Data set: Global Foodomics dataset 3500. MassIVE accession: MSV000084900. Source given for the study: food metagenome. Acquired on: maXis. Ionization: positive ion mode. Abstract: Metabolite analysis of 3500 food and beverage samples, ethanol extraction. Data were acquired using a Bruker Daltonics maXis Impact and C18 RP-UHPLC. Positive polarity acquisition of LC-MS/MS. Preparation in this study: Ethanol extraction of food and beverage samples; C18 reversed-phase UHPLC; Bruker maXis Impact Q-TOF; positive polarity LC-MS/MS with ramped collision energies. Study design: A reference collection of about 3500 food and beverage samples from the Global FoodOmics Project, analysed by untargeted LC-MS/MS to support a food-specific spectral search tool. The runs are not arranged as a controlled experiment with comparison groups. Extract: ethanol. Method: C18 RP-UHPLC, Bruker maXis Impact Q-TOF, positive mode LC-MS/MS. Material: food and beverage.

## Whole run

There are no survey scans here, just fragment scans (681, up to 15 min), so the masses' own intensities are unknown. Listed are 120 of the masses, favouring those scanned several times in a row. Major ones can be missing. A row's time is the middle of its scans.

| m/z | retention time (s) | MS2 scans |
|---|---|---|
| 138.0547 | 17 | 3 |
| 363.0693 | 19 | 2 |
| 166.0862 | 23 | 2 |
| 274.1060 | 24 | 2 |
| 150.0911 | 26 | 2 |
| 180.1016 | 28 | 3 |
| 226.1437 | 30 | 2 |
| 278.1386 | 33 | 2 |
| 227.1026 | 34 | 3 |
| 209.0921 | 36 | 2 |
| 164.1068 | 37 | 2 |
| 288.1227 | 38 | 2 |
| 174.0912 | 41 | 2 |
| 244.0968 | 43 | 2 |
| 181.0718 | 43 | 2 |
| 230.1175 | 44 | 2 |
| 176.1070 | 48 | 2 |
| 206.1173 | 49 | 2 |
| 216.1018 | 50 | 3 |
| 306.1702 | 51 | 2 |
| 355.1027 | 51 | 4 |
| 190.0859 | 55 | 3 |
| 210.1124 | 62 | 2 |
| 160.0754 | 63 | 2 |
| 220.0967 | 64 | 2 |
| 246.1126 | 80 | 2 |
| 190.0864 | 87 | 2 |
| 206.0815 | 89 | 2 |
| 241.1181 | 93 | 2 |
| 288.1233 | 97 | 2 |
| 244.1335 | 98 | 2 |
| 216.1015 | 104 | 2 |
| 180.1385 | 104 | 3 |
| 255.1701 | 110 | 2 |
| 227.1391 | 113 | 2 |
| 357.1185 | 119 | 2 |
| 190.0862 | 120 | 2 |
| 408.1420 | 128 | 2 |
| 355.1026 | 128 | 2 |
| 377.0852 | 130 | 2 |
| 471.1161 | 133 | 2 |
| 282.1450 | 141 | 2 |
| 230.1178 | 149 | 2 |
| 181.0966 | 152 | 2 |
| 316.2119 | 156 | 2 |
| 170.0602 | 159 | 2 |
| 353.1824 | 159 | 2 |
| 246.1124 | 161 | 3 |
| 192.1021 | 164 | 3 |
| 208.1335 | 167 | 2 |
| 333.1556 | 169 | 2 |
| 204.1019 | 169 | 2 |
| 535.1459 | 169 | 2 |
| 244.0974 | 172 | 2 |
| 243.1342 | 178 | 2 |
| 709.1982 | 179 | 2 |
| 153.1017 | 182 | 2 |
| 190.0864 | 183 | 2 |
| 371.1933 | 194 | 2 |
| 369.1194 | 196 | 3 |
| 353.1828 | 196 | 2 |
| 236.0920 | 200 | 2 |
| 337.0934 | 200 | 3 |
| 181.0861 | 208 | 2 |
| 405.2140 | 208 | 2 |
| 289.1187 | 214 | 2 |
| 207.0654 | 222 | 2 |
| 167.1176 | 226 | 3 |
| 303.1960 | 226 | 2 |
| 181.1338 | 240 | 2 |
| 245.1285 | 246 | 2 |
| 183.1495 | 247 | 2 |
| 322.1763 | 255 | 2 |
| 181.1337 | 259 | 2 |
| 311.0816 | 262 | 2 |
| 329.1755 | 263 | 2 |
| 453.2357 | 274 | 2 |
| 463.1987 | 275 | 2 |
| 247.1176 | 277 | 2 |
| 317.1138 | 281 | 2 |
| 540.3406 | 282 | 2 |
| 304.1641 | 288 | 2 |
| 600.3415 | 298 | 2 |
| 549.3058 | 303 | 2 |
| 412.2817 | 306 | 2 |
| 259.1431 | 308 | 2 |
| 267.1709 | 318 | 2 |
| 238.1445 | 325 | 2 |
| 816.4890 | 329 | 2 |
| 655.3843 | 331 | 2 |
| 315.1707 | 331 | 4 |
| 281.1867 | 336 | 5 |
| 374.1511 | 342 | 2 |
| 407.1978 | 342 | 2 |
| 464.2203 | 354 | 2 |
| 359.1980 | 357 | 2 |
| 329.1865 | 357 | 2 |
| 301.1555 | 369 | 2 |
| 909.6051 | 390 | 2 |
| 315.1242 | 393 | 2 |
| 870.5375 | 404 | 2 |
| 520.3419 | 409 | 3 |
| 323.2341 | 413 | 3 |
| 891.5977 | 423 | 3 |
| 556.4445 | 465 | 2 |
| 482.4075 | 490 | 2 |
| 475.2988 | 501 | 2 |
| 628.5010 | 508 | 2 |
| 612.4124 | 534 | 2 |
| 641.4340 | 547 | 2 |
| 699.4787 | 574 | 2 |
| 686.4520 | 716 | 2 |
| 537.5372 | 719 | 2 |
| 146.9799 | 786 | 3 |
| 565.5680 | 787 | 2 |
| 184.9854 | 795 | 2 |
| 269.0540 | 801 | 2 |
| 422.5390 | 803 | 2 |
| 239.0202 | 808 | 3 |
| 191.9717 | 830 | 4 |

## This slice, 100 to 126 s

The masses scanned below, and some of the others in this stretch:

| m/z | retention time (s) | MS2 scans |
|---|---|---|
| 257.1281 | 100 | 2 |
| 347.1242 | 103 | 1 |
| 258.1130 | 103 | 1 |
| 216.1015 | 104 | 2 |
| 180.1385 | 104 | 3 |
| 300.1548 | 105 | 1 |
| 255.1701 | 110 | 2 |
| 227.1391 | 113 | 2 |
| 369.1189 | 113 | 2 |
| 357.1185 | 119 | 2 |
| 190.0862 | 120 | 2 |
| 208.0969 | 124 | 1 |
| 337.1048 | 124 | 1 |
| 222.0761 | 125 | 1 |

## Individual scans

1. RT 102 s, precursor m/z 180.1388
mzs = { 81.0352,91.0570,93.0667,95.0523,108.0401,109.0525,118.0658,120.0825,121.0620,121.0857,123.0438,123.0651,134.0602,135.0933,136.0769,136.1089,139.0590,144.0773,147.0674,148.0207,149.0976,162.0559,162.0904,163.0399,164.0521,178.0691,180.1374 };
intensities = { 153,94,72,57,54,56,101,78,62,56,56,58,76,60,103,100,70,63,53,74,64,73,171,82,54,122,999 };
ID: Best ion formula, uncertain: C11H18NO+.

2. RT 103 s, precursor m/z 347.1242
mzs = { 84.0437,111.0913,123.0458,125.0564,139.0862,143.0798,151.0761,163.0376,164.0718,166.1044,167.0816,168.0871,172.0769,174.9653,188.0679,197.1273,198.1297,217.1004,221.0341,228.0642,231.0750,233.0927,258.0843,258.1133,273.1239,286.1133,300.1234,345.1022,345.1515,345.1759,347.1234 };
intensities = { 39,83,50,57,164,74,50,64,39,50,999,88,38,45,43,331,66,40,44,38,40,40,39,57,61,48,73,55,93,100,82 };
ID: Best ion formula, uncertain: C17H19N2O6+.
Assigned peaks:
- 111.0913 = C6H11N2+
- 125.0564 = C2H9N2O4+
- 139.0862 = C7H11N2O+
- 151.0761 = C9H11O2+
- 167.0816 = C8H11N2O2+
- 233.0927 = C12H13N2O3+
- 258.1133 = C15H16NO3+
- 273.1239 = C15H17N2O3+
- 347.1234 = C17H19N2O6+ (precursor)

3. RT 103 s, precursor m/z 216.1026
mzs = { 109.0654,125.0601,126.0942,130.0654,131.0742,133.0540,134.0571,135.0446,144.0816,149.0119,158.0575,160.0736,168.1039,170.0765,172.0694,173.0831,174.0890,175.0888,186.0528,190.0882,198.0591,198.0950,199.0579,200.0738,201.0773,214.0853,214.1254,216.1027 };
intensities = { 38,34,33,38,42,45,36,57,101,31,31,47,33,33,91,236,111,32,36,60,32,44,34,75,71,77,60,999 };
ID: Likely formula C13H13NO2 ([M+H]+, ion C13H14NO2+).

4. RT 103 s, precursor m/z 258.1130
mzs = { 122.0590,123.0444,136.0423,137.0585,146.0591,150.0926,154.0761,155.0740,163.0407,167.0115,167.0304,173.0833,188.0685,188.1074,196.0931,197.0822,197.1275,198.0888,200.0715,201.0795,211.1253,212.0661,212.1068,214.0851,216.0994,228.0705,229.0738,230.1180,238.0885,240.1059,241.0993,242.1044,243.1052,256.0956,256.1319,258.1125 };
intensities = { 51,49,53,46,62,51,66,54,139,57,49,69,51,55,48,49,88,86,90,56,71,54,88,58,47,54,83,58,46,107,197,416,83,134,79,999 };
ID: The ion is C15H16NO3+.

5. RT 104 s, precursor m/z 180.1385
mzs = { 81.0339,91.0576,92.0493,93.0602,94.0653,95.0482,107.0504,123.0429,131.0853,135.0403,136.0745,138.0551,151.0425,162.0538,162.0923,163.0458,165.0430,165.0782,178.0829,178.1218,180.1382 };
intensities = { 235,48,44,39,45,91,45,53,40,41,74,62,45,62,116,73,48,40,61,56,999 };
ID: The ion is C11H18NO+.

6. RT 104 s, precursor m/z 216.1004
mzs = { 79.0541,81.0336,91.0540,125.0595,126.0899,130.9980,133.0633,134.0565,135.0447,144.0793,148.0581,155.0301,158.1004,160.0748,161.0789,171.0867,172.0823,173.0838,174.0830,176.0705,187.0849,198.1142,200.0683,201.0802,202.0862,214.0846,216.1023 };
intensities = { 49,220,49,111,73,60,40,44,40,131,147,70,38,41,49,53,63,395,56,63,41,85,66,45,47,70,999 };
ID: Fragments with one fitting formula: 91.0540 C7H7+, 81.0336 C5H5O+, 79.0541 C6H7+. No confident formula. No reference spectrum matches.

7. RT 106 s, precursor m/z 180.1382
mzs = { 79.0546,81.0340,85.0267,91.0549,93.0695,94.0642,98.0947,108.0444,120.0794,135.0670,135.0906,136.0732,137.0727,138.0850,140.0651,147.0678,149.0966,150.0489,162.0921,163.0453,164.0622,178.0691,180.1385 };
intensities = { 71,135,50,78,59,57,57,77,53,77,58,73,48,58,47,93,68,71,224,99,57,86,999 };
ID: Best ion formula, uncertain: C11H18NO+.

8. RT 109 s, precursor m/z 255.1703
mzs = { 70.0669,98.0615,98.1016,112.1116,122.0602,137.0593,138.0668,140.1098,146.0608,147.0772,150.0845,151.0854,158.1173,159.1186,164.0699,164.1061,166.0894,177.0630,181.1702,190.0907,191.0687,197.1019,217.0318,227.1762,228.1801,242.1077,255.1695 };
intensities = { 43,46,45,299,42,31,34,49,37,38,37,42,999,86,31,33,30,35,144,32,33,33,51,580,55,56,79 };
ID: Neutral losses: C2H2O3 to 181.1702. Ranked ion formulas (unconfirmed): C13H23N2O3+ 0.56. If C13H23N2O3+: peaks explained: 227.1762 C12H23N2O2+, 181.1702 C11H21N2+, 158.1173 C8H16NO2+, 122.0602 C7H8NO+, 112.1116 C7H14N+. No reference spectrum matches.

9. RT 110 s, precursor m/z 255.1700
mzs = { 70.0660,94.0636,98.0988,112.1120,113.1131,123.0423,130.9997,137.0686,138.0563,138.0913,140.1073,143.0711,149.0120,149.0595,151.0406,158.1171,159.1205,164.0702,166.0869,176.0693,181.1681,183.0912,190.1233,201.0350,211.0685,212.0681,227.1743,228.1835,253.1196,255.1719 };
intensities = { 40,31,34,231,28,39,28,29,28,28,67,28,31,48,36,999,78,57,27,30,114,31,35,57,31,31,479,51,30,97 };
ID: Neutral losses: CO to 227.1743, C2H2O3 to 181.1681. Fragments with one fitting formula: 140.1073 C8H14NO+, 112.1120 C7H14N+. Ranked ion formulas (unconfirmed): C13H23N2O3+ 0.39. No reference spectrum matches.

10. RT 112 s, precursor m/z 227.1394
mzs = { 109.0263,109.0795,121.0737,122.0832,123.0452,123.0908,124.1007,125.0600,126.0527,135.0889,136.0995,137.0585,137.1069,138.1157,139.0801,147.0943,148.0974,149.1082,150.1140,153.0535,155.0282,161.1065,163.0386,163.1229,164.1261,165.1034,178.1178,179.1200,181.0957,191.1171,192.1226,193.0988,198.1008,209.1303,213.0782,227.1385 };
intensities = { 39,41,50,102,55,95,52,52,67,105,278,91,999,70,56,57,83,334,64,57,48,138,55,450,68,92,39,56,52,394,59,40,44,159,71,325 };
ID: Likely formula C11H18N2O3 ([M+H]+, ion C11H19N2O3+).
Assigned peaks:
- 122.0832 = C7H10N2+•
- 123.0908 = C7H11N2+
- 125.0600 = C7H9O2+
- 136.0995 = C8H12N2+•
- 137.1069 = C8H13N2+
- 148.0974 = C6H14NO3+
- 153.0535 = C8H9O3+
- 161.1065 = C10H13N2+
- 163.1229 = C10H15N2+
- 191.1171 = C11H15N2O+
- 227.1385 = C11H19N2O3+ (precursor)

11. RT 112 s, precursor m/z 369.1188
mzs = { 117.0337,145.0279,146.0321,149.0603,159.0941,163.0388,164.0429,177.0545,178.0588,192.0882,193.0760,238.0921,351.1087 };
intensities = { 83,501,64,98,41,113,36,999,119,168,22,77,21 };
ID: 3-O-Feruloylquinic acid, COc1cc(C=CC(=O)OC2CC(O)(C(=O)O)CC(O)C2O)ccc1O or a close isomer (C17H20O9, [M+H]+). Class: Organooxygen compounds.
Structure candidates for C17H20O9 [M+H]+, most likely first:
- 3-O-Feruloylquinic acid, COc1cc(C=CC(=O)OC2CC(O)(C(=O)O)CC(O)C2O)ccc1O, p=0.34
- COc1ccc(C=CC(=O)OC2CC(O)(C(=O)O)CC(O)C2O)cc1O, p=0.08
- 4-Feruloylquinic acid, COc1cc(C=CC(=O)OC2C(O)CC(O)(C(=O)O)CC2O)ccc1O, p=0.04
- other, p=0.54
Assigned peaks:
- 117.0337 = C8H5O+
- 145.0279 = C9H5O2+
- 149.0603 = C9H9O2+
- 163.0388 = C9H7O3+
- 177.0545 = C10H9O3+

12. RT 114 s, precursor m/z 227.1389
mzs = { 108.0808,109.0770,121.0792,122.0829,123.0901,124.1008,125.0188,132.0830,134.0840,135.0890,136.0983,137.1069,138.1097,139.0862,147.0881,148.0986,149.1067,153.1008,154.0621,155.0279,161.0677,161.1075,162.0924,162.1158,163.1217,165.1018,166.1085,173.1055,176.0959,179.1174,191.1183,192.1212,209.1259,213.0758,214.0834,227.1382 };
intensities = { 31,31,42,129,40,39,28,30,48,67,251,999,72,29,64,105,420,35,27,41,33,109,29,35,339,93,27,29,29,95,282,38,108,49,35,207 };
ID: Likely formula C11H18N2O3 ([M+H]+, ion C11H19N2O3+).
Assigned peaks:
- 122.0829 = C7H10N2+•
- 137.1069 = C8H13N2+
- 148.0986 = C9H12N2+•
- 149.1067 = C9H13N2+
- 161.1075 = C10H13N2+
- 165.1018 = C9H13N2O+
- 179.1174 = C10H15N2O+
- 191.1183 = C11H15N2O+
- 227.1382 = C11H19N2O3+ (precursor)

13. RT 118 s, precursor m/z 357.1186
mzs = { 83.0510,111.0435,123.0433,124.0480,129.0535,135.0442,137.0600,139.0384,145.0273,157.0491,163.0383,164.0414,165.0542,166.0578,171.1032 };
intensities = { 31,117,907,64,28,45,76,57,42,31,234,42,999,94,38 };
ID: Tentatively O=C(CCc1ccc(O)c(O)c1)OC1CC(O)(C(=O)O)CC(O)C1O or a related isomer (C16H20O9, [M+H]+). Class: Organooxygen compounds.
Structure candidates for C16H20O9 [M+H]+, most likely first:
- O=C(CCc1ccc(O)c(O)c1)OC1CC(O)(C(=O)O)CC(O)C1O, p=0.36
- O=C(CCc1ccc(O)c(O)c1)OC1C(O)CC(O)(C(=O)O)CC1O (in silico), p=0.03
- other, p=0.61
Assigned peaks:
- 111.0435 = C6H7O2+
- 123.0433 = C7H7O2+
- 135.0442 = C8H7O2+
- 137.0600 = C8H9O2+
- 139.0384 = C7H7O3+
- 145.0273 = C9H5O2+
- 163.0383 = C9H7O3+
- 165.0542 = C9H9O3+

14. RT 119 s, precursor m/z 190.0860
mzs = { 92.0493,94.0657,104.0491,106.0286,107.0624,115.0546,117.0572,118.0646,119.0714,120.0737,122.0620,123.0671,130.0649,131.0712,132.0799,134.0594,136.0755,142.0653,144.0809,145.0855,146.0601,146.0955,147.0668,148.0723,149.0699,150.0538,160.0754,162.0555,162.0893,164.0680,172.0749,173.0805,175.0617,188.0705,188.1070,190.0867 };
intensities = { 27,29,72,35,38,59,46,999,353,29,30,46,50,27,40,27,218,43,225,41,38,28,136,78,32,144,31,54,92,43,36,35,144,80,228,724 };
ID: Likely formula C11H11NO2 ([M+H]+, ion C11H12NO2+).
Assigned peaks:
- 104.0491 = C7H6N+
- 115.0546 = C9H7+
- 118.0646 = C8H8N+
- 130.0649 = C9H8N+
- 132.0799 = C9H10N+
- 136.0755 = C8H10NO+
- 142.0653 = C10H8N+
- 144.0809 = C10H10N+
- 147.0668 = C9H9NO+•
- 150.0538 = C8H8NO2+
- 162.0555 = C9H8NO2+
- 175.0617 = C10H9NO2+•
- 190.0867 = C11H12NO2+ (precursor)

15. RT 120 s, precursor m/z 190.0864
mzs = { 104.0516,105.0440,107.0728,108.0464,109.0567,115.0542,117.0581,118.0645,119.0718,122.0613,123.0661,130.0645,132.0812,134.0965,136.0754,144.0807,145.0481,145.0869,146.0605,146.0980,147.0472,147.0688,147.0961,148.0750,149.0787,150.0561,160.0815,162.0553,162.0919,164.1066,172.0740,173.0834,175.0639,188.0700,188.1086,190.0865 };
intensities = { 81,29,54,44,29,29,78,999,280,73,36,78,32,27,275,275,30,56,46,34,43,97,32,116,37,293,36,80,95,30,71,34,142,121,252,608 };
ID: Likely formula C11H11NO2 ([M+H]+, ion C11H12NO2+).
Assigned peaks:
- 118.0645 = C8H8N+
- 119.0718 = C8H9N+•
- 130.0645 = C9H8N+
- 136.0754 = C8H10NO+
- 144.0807 = C10H10N+
- 146.0605 = C9H8NO+
- 148.0750 = C9H10NO+
- 162.0553 = C9H8NO2+
- 162.0919 = C10H12NO+
- 190.0865 = C11H12NO2+ (precursor)

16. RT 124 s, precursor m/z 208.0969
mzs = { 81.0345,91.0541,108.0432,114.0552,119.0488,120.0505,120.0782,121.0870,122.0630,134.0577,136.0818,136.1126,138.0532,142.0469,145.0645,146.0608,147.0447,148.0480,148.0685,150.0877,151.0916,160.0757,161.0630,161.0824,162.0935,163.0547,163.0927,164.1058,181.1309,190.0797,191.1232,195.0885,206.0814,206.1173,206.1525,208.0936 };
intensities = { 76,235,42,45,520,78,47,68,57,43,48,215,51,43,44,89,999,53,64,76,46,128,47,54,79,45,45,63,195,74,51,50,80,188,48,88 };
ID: Likely formula C11H13NO3 ([M+H]+, ion C11H14NO3+). Class: Cinnamic acids and derivatives.
Assigned peaks:
- 91.0541 = C7H7+
- 114.0552 = C5H8NO2+
- 119.0488 = C8H7O+
- 136.1126 = C9H14N+
- 145.0645 = C10H9O+
- 146.0608 = C9H8NO+
- 147.0447 = C9H7O2+
- 160.0757 = C10H10NO+
- 164.1058 = C10H14NO+

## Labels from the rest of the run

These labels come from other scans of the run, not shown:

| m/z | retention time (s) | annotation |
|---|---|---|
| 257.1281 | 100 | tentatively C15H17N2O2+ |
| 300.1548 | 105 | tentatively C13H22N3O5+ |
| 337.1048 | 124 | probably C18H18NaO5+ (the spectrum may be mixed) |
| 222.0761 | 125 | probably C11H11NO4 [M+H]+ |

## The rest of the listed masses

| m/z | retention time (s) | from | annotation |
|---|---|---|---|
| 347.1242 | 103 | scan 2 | tentatively C17H19N2O6+ |
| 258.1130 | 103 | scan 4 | probably C15H16NO3+ |
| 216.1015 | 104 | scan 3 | probably C13H13NO2 [M+H]+ |
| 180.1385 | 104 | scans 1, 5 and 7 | tentatively C11H18NO+ |
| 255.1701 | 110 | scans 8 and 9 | unknown |
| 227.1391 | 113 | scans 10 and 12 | probably C11H18N2O3 [M+H]+ |
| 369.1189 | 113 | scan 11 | 3-O-Feruloylquinic acid or an isomer, C17H20O9 [M+H]+ |
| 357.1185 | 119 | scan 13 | tentatively O=C(CCc1ccc(O)c(O)c1)OC1CC(O)(C(=O)O)CC(O)C1O or an isomer, C16H20O9 [M+H]+ |
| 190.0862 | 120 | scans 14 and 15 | probably C11H11NO2 [M+H]+ |
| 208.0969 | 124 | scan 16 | probably C11H13NO3 [M+H]+ |